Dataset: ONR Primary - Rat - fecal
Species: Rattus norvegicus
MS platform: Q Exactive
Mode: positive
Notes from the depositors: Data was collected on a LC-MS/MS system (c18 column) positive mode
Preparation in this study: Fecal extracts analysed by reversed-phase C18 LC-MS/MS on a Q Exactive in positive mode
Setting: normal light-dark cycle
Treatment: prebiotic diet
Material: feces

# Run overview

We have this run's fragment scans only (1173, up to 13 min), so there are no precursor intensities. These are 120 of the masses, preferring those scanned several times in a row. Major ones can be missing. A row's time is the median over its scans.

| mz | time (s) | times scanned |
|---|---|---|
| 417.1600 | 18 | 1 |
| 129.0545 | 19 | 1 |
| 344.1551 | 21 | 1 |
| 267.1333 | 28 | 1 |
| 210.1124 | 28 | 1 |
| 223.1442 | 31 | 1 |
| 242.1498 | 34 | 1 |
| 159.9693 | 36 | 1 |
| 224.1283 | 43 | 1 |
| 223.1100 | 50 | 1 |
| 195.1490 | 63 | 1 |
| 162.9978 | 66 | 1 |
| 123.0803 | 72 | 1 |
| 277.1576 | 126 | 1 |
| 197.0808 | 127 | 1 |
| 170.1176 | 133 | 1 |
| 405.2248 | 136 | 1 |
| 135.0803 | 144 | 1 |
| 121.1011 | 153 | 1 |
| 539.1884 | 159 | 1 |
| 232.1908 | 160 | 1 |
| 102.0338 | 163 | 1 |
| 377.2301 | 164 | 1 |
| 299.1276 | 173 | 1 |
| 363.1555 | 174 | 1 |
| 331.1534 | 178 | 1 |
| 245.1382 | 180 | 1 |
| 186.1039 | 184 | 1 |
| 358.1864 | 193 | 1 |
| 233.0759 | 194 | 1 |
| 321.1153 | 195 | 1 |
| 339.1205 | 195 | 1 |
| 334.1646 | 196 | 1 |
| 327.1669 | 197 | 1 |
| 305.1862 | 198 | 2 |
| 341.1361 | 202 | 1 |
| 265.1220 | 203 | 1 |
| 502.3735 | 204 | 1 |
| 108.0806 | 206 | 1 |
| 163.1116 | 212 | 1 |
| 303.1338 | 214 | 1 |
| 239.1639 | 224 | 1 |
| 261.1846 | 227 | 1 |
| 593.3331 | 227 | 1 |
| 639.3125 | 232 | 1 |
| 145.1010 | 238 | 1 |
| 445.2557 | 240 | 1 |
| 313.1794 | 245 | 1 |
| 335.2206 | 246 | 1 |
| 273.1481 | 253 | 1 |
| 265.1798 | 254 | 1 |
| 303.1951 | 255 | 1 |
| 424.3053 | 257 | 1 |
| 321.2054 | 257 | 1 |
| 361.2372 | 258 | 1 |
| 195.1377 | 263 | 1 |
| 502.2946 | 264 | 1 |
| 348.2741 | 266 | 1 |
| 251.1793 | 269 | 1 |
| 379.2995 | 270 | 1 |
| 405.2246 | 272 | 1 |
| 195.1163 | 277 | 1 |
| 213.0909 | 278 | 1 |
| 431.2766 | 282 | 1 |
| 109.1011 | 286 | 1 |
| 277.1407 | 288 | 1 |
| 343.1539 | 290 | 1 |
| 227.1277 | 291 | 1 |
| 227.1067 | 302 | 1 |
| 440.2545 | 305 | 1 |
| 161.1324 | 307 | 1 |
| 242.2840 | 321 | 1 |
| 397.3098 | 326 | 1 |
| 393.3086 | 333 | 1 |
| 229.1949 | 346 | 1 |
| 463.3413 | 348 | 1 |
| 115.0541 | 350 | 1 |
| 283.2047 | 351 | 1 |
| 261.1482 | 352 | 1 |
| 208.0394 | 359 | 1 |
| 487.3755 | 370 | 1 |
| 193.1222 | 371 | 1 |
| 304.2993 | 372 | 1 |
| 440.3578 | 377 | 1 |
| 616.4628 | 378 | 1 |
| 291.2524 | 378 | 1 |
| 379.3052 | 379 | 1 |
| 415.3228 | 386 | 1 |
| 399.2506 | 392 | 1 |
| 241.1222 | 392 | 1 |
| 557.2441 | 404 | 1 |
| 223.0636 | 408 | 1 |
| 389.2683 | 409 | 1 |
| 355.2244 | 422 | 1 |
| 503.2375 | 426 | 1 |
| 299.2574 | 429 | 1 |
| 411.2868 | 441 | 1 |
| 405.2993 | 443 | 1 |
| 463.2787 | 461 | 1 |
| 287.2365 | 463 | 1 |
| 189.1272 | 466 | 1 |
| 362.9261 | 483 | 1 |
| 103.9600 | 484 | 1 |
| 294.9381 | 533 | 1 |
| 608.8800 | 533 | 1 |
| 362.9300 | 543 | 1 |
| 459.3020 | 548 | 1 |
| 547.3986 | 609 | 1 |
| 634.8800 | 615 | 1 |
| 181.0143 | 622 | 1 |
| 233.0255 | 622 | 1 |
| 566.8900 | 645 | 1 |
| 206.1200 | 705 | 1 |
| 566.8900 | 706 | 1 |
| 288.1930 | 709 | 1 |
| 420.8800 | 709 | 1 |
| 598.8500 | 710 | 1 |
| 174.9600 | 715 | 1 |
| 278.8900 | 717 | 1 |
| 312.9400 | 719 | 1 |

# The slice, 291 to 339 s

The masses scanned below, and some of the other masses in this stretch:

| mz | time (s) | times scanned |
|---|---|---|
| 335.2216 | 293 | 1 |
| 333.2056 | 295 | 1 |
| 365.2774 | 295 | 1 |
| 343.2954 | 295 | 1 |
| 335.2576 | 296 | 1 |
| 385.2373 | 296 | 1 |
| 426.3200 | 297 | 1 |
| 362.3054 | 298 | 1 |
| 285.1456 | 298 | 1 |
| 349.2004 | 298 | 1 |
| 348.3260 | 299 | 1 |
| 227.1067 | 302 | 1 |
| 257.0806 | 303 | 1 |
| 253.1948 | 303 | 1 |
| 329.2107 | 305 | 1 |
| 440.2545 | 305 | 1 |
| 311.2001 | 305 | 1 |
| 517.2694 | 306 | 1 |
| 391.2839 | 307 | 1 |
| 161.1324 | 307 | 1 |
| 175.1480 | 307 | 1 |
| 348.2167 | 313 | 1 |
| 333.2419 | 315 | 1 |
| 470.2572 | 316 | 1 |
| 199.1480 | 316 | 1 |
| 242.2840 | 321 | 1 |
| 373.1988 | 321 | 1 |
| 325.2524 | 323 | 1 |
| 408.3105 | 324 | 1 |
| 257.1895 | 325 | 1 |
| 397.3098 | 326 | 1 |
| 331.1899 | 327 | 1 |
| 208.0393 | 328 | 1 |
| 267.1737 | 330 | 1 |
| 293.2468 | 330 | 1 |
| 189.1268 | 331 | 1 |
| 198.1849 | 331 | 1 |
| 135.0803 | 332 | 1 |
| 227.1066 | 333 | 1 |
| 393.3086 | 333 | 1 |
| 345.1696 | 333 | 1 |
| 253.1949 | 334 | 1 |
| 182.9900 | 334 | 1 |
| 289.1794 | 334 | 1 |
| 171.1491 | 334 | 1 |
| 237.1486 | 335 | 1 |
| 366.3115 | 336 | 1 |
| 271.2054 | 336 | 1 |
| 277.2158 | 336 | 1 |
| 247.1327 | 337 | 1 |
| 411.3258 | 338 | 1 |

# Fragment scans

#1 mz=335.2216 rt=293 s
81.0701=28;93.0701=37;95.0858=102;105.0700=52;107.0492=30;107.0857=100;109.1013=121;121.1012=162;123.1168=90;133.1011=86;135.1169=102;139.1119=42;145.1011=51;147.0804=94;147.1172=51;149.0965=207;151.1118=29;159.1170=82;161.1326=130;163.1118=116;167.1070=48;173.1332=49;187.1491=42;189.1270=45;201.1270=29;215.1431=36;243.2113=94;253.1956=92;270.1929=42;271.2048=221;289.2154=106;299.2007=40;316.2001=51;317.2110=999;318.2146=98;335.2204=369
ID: C20H31O4+; most likely C20H30O4 as [M+H]+. No structure assigned. Confidence 0.91.
Peak formulas, by exact mass:
  m/z 335.2204 C20H31O4+ (precursor)
  m/z 317.2110 C20H29O3+ (loss of H2O)
  m/z 299.2007 C20H27O2+ (loss of 2 H2O)
  m/z 289.2154 C19H29O2+ (loss of CH2O2)
  m/z 271.2048 C19H27O+ (loss of CH2O2 + H2O)
  m/z 253.1956 C19H25+
  m/z 243.2113 C18H27+ (loss of C2H4O4)
  m/z 189.1270 C13H17O+
  m/z 187.1491 C14H19+
  m/z 173.1332 C13H17+
  m/z 167.1070 C10H15O2+
  m/z 163.1118 C11H15O+
  m/z 161.1326 C12H17+
  m/z 159.1170 C12H15+
  m/z 149.0965 C10H13O+
  m/z 147.1172 C11H15+
  m/z 147.0804 C10H11O+
  m/z 145.1011 C11H13+
  m/z 139.1119 C9H15O+
  m/z 135.1169 C10H15+
  m/z 133.1011 C10H13+
  m/z 123.1168 C9H15+
  m/z 121.1012 C9H13+
  m/z 109.1013 C8H13+
  m/z 107.0857 C8H11+
  m/z 105.0700 C8H9+
  m/z 95.0858 C7H11+
Chance of each structure for C20H30O4 [M+H]+:
  0.07 CC1(C(=O)O)CCCC2(C)C3CCC4CC3(CCC12)CC4C(=O)O
  0.07 C=CC1(C)CC(O)C2(CCC3C(C)(C(=O)O)CCCC3(C)C2=O)C1
  0.86 something else

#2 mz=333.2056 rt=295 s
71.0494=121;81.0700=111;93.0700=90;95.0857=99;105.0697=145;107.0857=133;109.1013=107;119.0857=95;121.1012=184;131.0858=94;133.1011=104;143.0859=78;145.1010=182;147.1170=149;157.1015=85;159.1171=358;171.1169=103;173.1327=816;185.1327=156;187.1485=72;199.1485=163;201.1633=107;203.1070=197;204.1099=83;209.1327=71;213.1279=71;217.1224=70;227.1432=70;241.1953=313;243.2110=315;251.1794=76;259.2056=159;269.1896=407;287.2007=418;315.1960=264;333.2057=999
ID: C20H29O4+; most likely C20H28O4 as [M+H]+. No structure assigned. Confidence 0.87.
Peak formulas, by exact mass:
  m/z 333.2057 C20H29O4+ (precursor)
  m/z 315.1960 C20H27O3+ (loss of H2O)
  m/z 287.2007 C19H27O2+ (loss of CH2O2)
  m/z 269.1896 C19H25O+ (loss of CH2O2 + H2O)
  m/z 259.2056 C18H27O+ (loss of C2H2O3)
  m/z 251.1794 C19H23+
  m/z 243.2110 C18H27+ (loss of C2H2O4)
  m/z 241.1953 C18H25+ (loss of C2H4O4)
  m/z 227.1432 C16H19O+
  m/z 217.1224 C14H17O2+
  m/z 213.1279 C15H17O+
  m/z 203.1070 C13H15O2+
  m/z 201.1633 C15H21+
  m/z 199.1485 C15H19+
  m/z 187.1485 C14H19+
  m/z 185.1327 C14H17+
  m/z 173.1327 C13H17+
  m/z 171.1169 C13H15+
  m/z 159.1171 C12H15+
  m/z 157.1015 C12H13+
  m/z 147.1170 C11H15+
  m/z 145.1010 C11H13+
  m/z 143.0859 C11H11+
  m/z 133.1011 C10H13+
  m/z 131.0858 C10H11+
  m/z 121.1012 C9H13+
  m/z 119.0857 C9H11+
  m/z 109.1013 C8H13+
  m/z 107.0857 C8H11+
  m/z 105.0697 C8H9+
  m/z 95.0857 C7H11+
  m/z 93.0700 C7H9+
  m/z 81.0700 C6H9+
  m/z 71.0494 C4H7O+
Chance of each structure for C20H28O4 [M+H]+:
  0.11 Gibberellin A12, C=C1CC23CC1CCC2C1(C)CCCC(C)(C(=O)O)C1C3C(=O)O
  0.89 something else

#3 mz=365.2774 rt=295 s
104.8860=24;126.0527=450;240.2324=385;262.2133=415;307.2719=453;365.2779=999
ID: Lauramidopropyl betaine, CCCCCCCCCCCC(=O)NCCC[N+](C)(C)CC(=O)[O-] or a close isomer (C19H38N2O3, [M+Na]+). Confidence 0.94. Likely class: Carboxylic acids and derivatives.
Peak formulas, by exact mass:
  m/z 365.2779 C19H38N2NaO3+ (precursor)
  m/z 307.2719 C17H36N2NaO+ (loss of C2H2O2)
  m/z 262.2133 C15H29NNaO+
  m/z 240.2324 C15H30NO+
  m/z 126.0527 C4H9NNaO2+

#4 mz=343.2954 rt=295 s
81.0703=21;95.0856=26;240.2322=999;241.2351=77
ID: Comes out with scan 3, and together they fit one molecule, C19H38N2O3, as [M+Na]+ there and [M+H]+ here. The ion is then C19H39N2O3+.
Peak formulas, by exact mass:
  m/z 240.2322 C15H30NO+

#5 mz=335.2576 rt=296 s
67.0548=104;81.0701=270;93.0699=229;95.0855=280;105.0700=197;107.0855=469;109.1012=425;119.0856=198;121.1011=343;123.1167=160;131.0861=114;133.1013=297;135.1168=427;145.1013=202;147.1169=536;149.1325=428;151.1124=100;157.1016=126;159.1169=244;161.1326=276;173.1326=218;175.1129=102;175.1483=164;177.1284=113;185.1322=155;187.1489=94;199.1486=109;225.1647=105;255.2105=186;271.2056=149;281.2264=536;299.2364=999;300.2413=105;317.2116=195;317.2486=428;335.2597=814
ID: Tentative: 11-Keto-pregnanediol (C21H34O3, [M+H]+), C12(C)CC(=O)C3C(CCC4CC(O)CCC43C)C1CCC2C(C)O, or a close isomer. (Steroids and steroid derivatives).
Peak formulas, by exact mass:
  m/z 335.2597 C21H35O3+ (precursor)
  m/z 317.2486 C21H33O2+ (loss of H2O)
  m/z 299.2364 C21H31O+ (loss of 2 H2O)
  m/z 281.2264 C21H29+ (loss of 3 H2O)
  m/z 255.2105 C19H27+
  m/z 187.1489 C14H19+
  m/z 177.1284 C12H17O+
  m/z 175.1483 C13H19+
  m/z 173.1326 C13H17+
  m/z 161.1326 C12H17+
  m/z 159.1169 C12H15+
  m/z 157.1016 C12H13+
  m/z 149.1325 C11H17+
  m/z 147.1169 C11H15+
  m/z 145.1013 C11H13+
  m/z 135.1168 C10H15+
  m/z 133.1013 C10H13+
  m/z 131.0861 C10H11+
  m/z 123.1167 C9H15+
  m/z 121.1011 C9H13+
  m/z 119.0856 C9H11+
  m/z 109.1012 C8H13+
  m/z 107.0855 C8H11+
  m/z 105.0700 C8H9+
  m/z 95.0855 C7H11+

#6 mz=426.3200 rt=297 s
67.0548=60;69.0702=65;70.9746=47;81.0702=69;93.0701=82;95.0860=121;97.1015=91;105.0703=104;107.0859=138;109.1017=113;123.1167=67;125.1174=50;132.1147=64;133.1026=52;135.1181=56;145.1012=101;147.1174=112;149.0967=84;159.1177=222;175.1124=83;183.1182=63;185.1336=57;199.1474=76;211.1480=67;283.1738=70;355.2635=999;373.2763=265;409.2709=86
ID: C24H44NO5+; most likely C24H40O5 as [M+NH4]+. No structure assigned. Confidence 0.90. Likely class: Steroids and steroid derivatives.
Peak formulas, by exact mass:
  m/z 355.2635 C24H35O2+
  m/z 211.1480 C16H19+
  m/z 199.1474 C15H19+
  m/z 185.1336 C14H17+
  m/z 175.1124 C12H15O+
  m/z 159.1177 C12H15+
  m/z 149.0967 C10H13O+
  m/z 147.1174 C11H15+
  m/z 145.1012 C11H13+
  m/z 123.1167 C9H15+
  m/z 109.1017 C8H13+
  m/z 107.0859 C8H11+
  m/z 105.0703 C8H9+
  m/z 97.1015 C7H13+
  m/z 95.0860 C7H11+
  m/z 93.0701 C7H9+
  m/z 81.0702 C6H9+
  m/z 69.0702 C5H9+
  m/z 67.0548 C5H7+

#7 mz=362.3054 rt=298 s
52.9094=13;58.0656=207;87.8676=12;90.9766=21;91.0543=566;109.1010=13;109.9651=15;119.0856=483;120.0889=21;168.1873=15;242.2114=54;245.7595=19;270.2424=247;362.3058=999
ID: Ion formula C23H40NO2+; adduct and structure open. Confidence 1.00.
Peak formulas, by exact mass:
  m/z 362.3058 C23H40NO2+ (precursor)
  m/z 270.2424 C16H32NO2+ (loss of C7H8)
  m/z 242.2114 C14H28NO2+
  m/z 119.0856 C9H11+
  m/z 91.0543 C7H7+
  m/z 58.0656 C3H8N+

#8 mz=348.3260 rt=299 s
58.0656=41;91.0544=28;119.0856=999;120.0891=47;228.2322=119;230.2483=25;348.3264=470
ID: Ion formula C23H42NO+; adduct and structure open. Confidence 1.00. Likely class: Benzene and substituted derivatives.
Peak formulas, by exact mass:
  m/z 348.3264 C23H42NO+ (precursor)
  m/z 228.2322 C14H30NO+
  m/z 119.0856 C9H11+
  m/z 58.0656 C3H8N+

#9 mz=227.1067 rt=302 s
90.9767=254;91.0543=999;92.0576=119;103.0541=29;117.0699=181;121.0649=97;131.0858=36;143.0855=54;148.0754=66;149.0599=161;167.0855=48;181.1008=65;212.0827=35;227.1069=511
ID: Ion formula C15H15O2+; adduct and structure open. Confidence 1.00.
Peak formulas, by exact mass:
  m/z 227.1069 C15H15O2+ (precursor)
  m/z 181.1008 C14H13+ (loss of CH2O2)
  m/z 167.0855 C13H11+ (loss of C2H4O2)
  m/z 149.0599 C9H9O2+ (loss of C6H6)
  m/z 143.0855 C11H11+ (loss of C4H4O2)
  m/z 121.0649 C8H9O+
  m/z 117.0699 C9H9+
  m/z 91.0543 C7H7+

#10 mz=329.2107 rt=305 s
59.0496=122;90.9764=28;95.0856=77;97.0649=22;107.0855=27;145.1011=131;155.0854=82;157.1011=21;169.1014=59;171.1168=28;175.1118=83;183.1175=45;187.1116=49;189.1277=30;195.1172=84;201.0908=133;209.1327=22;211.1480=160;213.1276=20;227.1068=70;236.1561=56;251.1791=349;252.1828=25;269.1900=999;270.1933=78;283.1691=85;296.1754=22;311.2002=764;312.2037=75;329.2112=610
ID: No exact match. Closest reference: 9-hydroxy-7-(2-hydroxypropan-2-yl)-1,4a-dimethyl-2,3,4,9,10,10a-hexahydrophenanthrene-1-carboxylic acid, CC(C)(O)c1ccc2c(c1)C(O)CC1C(C)(C(=O)O)CCCC21C ([M+H-H2O]+ 315.1955), shifted by +14.0157 (+CH2). 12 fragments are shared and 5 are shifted. That gives C21H29O3+. Likely change: one more CH2 (methylated form or homolog). The formula is firmer than the structure.
Peak formulas, by exact mass:
  m/z 329.2112 C21H29O3+ (precursor)
  m/z 311.2002 C21H27O2+ (loss of H2O)
  m/z 269.1900 C19H25O+ (loss of C2H4O2)
  m/z 251.1791 C19H23+ (loss of C2H6O3)
  m/z 211.1480 C16H19+
  m/z 209.1327 C16H17+
  m/z 195.1172 C15H15+
  m/z 189.1277 C13H17O+
  m/z 183.1175 C14H15+
  m/z 175.1118 C12H15O+
  m/z 171.1168 C13H15+
  m/z 169.1014 C13H13+
  m/z 157.1011 C12H13+
  m/z 155.0854 C12H11+
  m/z 145.1011 C11H13+
  m/z 95.0856 C7H11+
  m/z 59.0496 C3H7O+

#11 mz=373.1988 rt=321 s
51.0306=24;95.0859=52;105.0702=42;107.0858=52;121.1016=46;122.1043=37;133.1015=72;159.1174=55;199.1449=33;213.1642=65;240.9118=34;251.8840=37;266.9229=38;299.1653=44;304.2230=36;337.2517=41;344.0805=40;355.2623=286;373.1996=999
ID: Ion formula probably C20H30NaO5+.

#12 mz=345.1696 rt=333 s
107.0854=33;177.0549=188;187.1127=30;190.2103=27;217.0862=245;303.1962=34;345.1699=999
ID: C20H25O5+; most likely C20H24O5 as [M+H]+. No structure assigned. Confidence 0.92. Likely class: Prenol lipids.
Peak formulas, by exact mass:
  m/z 345.1699 C20H25O5+ (precursor)
  m/z 217.0862 C13H13O3+
  m/z 187.1127 C13H15O+
  m/z 177.0549 C10H9O3+
  m/z 107.0854 C8H11+

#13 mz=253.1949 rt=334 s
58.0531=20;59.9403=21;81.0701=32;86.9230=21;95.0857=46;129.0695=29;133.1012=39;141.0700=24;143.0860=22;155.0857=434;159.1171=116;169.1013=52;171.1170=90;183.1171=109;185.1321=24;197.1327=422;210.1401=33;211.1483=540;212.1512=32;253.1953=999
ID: Ion formula C19H25+; adduct and structure open. Confidence 1.00.
Peak formulas, by exact mass:
  m/z 253.1953 C19H25+ (precursor)
  m/z 211.1483 C16H19+ (loss of C3H6)
  m/z 197.1327 C15H17+ (loss of C4H8)
  m/z 185.1321 C14H17+ (loss of C5H8)
  m/z 183.1171 C14H15+ (loss of C5H10)
  m/z 171.1170 C13H15+ (loss of C6H10)
  m/z 169.1013 C13H13+ (loss of C6H12)
  m/z 159.1171 C12H15+ (loss of C7H10)
  m/z 155.0857 C12H11+ (loss of C7H14)
  m/z 143.0860 C11H11+
  m/z 141.0700 C11H9+
  m/z 133.1012 C10H13+
  m/z 129.0695 C10H9+
  m/z 95.0857 C7H11+
  m/z 81.0701 C6H9+

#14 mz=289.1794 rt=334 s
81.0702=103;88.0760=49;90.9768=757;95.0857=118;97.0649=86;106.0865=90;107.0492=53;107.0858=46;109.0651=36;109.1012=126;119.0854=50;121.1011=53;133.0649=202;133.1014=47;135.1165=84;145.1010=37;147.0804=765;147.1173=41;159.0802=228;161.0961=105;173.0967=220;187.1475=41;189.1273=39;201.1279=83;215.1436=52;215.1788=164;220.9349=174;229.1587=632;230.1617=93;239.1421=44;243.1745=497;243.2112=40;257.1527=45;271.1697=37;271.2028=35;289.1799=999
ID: C18H25O3+; most likely C18H24O3 as [M+H]+. No structure assigned. Confidence 0.96.
Peak formulas, by exact mass:
  m/z 289.1799 C18H25O3+ (precursor)
  m/z 271.1697 C18H23O2+ (loss of H2O)
  m/z 257.1527 C17H21O2+ (loss of CH4O)
  m/z 243.1745 C17H23O+ (loss of CH2O2)
  m/z 239.1421 C17H19O+
  m/z 229.1587 C16H21O+ (loss of C2H4O2)
  m/z 215.1788 C16H23+ (loss of C2H2O3)
  m/z 215.1436 C15H19O+ (loss of C3H6O2)
  m/z 201.1279 C14H17O+ (loss of C4H8O2)
  m/z 189.1273 C13H17O+
  m/z 187.1475 C14H19+
  m/z 173.0967 C12H13O+
  m/z 161.0961 C11H13O+
  m/z 159.0802 C11H11O+
  m/z 147.1173 C11H15+
  m/z 147.0804 C10H11O+
  m/z 145.1010 C11H13+
  m/z 135.1165 C10H15+
  m/z 133.1014 C10H13+
  m/z 133.0649 C9H9O+
  m/z 121.1011 C9H13+
  m/z 119.0854 C9H11+
  m/z 109.1012 C8H13+
  m/z 109.0651 C7H9O+
  m/z 107.0858 C8H11+
  m/z 107.0492 C7H7O+
  m/z 97.0649 C6H9O+
  m/z 95.0857 C7H11+
  m/z 81.0702 C6H9+
Chance of each structure for C18H24O3 [M+H]+:
  0.19 COC(=O)C1(C)CCCC2(C)c3cc(O)ccc3CCC12
  0.07 COC(=O)C1(C)CCC2c3ccc(O)cc3CCC2C1C
  0.04 COC(=O)C1(C)CCC(C)C2c3cc(O)ccc3CCC21
  0.03 COC(=O)C1(C)CCCC2(C)c3ccc(OC)cc3CC12
  0.03 COc1ccc2c(c1)C1(C)CCCC(C)(C(=O)O)C1CC2
  0.64 something else

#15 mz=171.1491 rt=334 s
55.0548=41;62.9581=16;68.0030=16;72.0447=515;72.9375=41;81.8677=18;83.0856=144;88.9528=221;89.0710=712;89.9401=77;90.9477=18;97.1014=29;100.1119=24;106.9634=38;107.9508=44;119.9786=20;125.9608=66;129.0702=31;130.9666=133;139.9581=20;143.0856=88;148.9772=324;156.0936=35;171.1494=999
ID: Ion formula C9H19N2O+; adduct and structure open. Confidence 0.96.
Peak formulas, by exact mass:
  m/z 171.1494 C9H19N2O+ (precursor)
  m/z 97.1014 C7H13+ (loss of C2H6N2O)
  m/z 89.0710 C3H9N2O+ (loss of C6H10)
  m/z 83.0856 C6H11+ (loss of C3H8N2O)
  m/z 72.0447 C3H6NO+ (loss of C6H13N)
  m/z 55.0548 C4H7+
Chance of each structure for C9H18N2O [M+H]+:
  0.37 3-Cyclohexyl-1,1-dimethylurea, CN(C)C(=O)NC1CCCCC1
  0.63 something else

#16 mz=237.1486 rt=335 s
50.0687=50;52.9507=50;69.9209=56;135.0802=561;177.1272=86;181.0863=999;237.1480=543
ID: Ion formula C14H21O3+; adduct and structure open. Confidence 1.00.
Peak formulas, by exact mass:
  m/z 237.1480 C14H21O3+ (precursor)
  m/z 181.0863 C10H13O3+ (loss of C4H8)
  m/z 177.1272 C12H17O+ (loss of C2H4O2)
  m/z 135.0802 C9H11O+

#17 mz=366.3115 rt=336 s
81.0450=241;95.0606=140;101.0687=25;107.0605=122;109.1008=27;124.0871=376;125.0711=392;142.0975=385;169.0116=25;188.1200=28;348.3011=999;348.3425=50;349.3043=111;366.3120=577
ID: C21H40N3O2+; most likely C21H39N3O2 as [M+H]+. No structure assigned. Confidence 0.99. Likely class: Fatty Acyls.
Peak formulas, by exact mass:
  m/z 366.3120 C21H40N3O2+ (precursor)
  m/z 348.3011 C21H38N3O+ (loss of H2O)
  m/z 142.0975 C6H12N3O+
  m/z 125.0711 C6H9N2O+
  m/z 124.0871 C6H10N3+
  m/z 107.0605 C6H7N2+
  m/z 95.0606 C5H7N2+
  m/z 81.0450 C4H5N2+
Chance of each structure for C21H39N3O2 [M+H]+:
  0.17 CCCCCCCCCCCCCCC(=O)NC(CO)Cc1cnc[nH]1 (in silico)
  0.83 something else

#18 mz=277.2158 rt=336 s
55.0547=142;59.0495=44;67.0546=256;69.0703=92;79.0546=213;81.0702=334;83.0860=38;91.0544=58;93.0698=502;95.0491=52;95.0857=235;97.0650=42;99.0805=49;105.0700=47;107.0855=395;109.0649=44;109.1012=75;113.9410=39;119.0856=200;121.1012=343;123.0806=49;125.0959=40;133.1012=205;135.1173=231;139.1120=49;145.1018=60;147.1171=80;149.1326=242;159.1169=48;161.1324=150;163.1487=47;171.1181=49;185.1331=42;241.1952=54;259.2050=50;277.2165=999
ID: Ion formula C18H29O2+; adduct and structure open. Confidence 1.00.
Peak formulas, by exact mass:
  m/z 277.2165 C18H29O2+ (precursor)
  m/z 259.2050 C18H27O+ (loss of H2O)
  m/z 241.1952 C18H25+ (loss of 2 H2O)
  m/z 163.1487 C12H19+
  m/z 161.1324 C12H17+
  m/z 159.1169 C12H15+
  m/z 149.1326 C11H17+
  m/z 147.1171 C11H15+
  m/z 145.1018 C11H13+
  m/z 139.1120 C9H15O+
  m/z 135.1173 C10H15+
  m/z 133.1012 C10H13+
  m/z 125.0959 C8H13O+
  m/z 123.0806 C8H11O+
  m/z 121.1012 C9H13+
  m/z 119.0856 C9H11+
  m/z 109.1012 C8H13+
  m/z 109.0649 C7H9O+
  m/z 107.0855 C8H11+
  m/z 105.0700 C8H9+
  m/z 99.0805 C6H11O+
  m/z 97.0650 C6H9O+
  m/z 95.0857 C7H11+
  m/z 95.0491 C6H7O+
  m/z 93.0698 C7H9+
  m/z 91.0544 C7H7+
  m/z 83.0860 C6H11+
  m/z 81.0702 C6H9+
  m/z 79.0546 C6H7+
  m/z 69.0703 C5H9+
  m/z 67.0546 C5H7+
  m/z 59.0495 C3H7O+
  m/z 55.0547 C4H7+

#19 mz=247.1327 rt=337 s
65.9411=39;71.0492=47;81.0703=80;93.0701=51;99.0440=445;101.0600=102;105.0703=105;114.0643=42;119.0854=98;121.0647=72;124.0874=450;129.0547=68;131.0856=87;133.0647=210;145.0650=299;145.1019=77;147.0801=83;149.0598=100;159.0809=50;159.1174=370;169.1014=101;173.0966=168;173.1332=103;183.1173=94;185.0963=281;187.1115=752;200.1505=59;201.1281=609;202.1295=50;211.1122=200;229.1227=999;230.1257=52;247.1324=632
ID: Ion formula C15H19O3+; adduct and structure open. Confidence 1.00.
Peak formulas, by exact mass:
  m/z 247.1324 C15H19O3+ (precursor)
  m/z 229.1227 C15H17O2+ (loss of H2O)
  m/z 211.1122 C15H15O+ (loss of 2 H2O)
  m/z 201.1281 C14H17O+ (loss of CH2O2)
  m/z 187.1115 C13H15O+ (loss of C2H4O2)
  m/z 185.0963 C13H13O+ (loss of C2H6O2)
  m/z 183.1173 C14H15+ (loss of CH2O2 + H2O)
  m/z 173.1332 C13H17+ (loss of C2H2O3)
  m/z 173.0966 C12H13O+ (loss of C3H6O2)
  m/z 169.1014 C13H13+ (loss of C2H6O3)
  m/z 159.1174 C12H15+ (loss of C3H4O3)
  m/z 159.0809 C11H11O+ (loss of C4H8O2)
  m/z 149.0598 C9H9O2+ (loss of C6H10O)
  m/z 147.0801 C10H11O+
  m/z 145.1019 C11H13+
  m/z 145.0650 C10H9O+
  m/z 133.0647 C9H9O+
  m/z 131.0856 C10H11+
  m/z 129.0547 C6H9O3+
  m/z 121.0647 C8H9O+
  m/z 119.0854 C9H11+
  m/z 105.0703 C8H9+
  m/z 101.0600 C5H9O2+
  m/z 99.0440 C5H7O2+
  m/z 93.0701 C7H9+
  m/z 81.0703 C6H9+
  m/z 71.0492 C4H7O+

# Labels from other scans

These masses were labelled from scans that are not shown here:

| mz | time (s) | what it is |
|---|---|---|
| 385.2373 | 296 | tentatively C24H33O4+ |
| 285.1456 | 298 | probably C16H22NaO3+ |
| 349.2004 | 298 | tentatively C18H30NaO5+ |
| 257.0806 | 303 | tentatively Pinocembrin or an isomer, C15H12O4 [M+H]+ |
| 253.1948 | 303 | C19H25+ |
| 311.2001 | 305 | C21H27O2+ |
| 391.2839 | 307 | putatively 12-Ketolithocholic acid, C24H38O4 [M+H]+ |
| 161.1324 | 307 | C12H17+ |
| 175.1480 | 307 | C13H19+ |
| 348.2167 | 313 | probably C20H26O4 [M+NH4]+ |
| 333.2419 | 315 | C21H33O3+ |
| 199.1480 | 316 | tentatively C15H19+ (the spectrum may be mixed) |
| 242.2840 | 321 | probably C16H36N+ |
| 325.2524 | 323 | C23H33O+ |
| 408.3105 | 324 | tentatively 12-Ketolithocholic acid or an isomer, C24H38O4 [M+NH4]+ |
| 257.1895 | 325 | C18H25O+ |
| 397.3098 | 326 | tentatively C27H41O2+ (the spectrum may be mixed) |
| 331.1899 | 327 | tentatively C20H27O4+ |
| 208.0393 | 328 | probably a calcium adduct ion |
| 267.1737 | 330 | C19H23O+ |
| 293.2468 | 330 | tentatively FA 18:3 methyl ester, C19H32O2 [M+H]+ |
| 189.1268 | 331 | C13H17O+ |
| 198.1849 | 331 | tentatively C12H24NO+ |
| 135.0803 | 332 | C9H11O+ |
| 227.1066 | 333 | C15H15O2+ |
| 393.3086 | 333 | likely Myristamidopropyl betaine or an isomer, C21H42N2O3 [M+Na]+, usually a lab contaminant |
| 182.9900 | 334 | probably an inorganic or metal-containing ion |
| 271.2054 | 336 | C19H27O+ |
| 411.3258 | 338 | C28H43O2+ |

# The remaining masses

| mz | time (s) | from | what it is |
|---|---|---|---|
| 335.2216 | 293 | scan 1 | probably C20H30O4 [M+H]+ |
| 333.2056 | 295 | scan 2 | probably C20H28O4 [M+H]+ |
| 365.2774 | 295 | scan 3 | Lauramidopropyl betaine or an isomer, C19H38N2O3 [M+Na]+, usually a lab contaminant |
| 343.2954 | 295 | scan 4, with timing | probably [M+H]+ of the molecule that gives 365.2774 (Lauramidopropyl betaine or an isomer), usually a lab contaminant |
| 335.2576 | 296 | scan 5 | tentatively 11-Keto-pregnanediol or an isomer, C21H34O3 [M+H]+ |
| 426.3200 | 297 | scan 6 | probably C24H40O5 [M+NH4]+ |
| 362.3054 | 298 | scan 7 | C23H40NO2+ |
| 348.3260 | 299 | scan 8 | C23H42NO+ |
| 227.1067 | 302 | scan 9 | C15H15O2+ |
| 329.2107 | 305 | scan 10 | C21H29O3+ |
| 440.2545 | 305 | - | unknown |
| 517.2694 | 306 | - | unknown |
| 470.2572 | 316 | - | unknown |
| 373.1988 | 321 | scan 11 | tentatively C20H30NaO5+ |
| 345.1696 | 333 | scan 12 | probably C20H24O5 [M+H]+ |
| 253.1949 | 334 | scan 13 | C19H25+ |
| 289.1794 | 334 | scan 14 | probably C18H24O3 [M+H]+ |
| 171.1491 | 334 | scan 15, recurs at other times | C9H19N2O+ (perhaps background, or a peak's tail) |
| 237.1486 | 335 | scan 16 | C14H21O3+ |
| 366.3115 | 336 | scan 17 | probably C21H39N3O2 [M+H]+ |
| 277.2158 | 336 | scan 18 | C18H29O2+ |
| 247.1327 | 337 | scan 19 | C15H19O3+ |

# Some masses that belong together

- At 295 s, 2 masses probably come from one molecule, Lauramidopropyl betaine or an isomer (C19H38N2O3), usually a lab contaminant: 365.2774 [M+Na]+ and 343.2954 [M+H]+.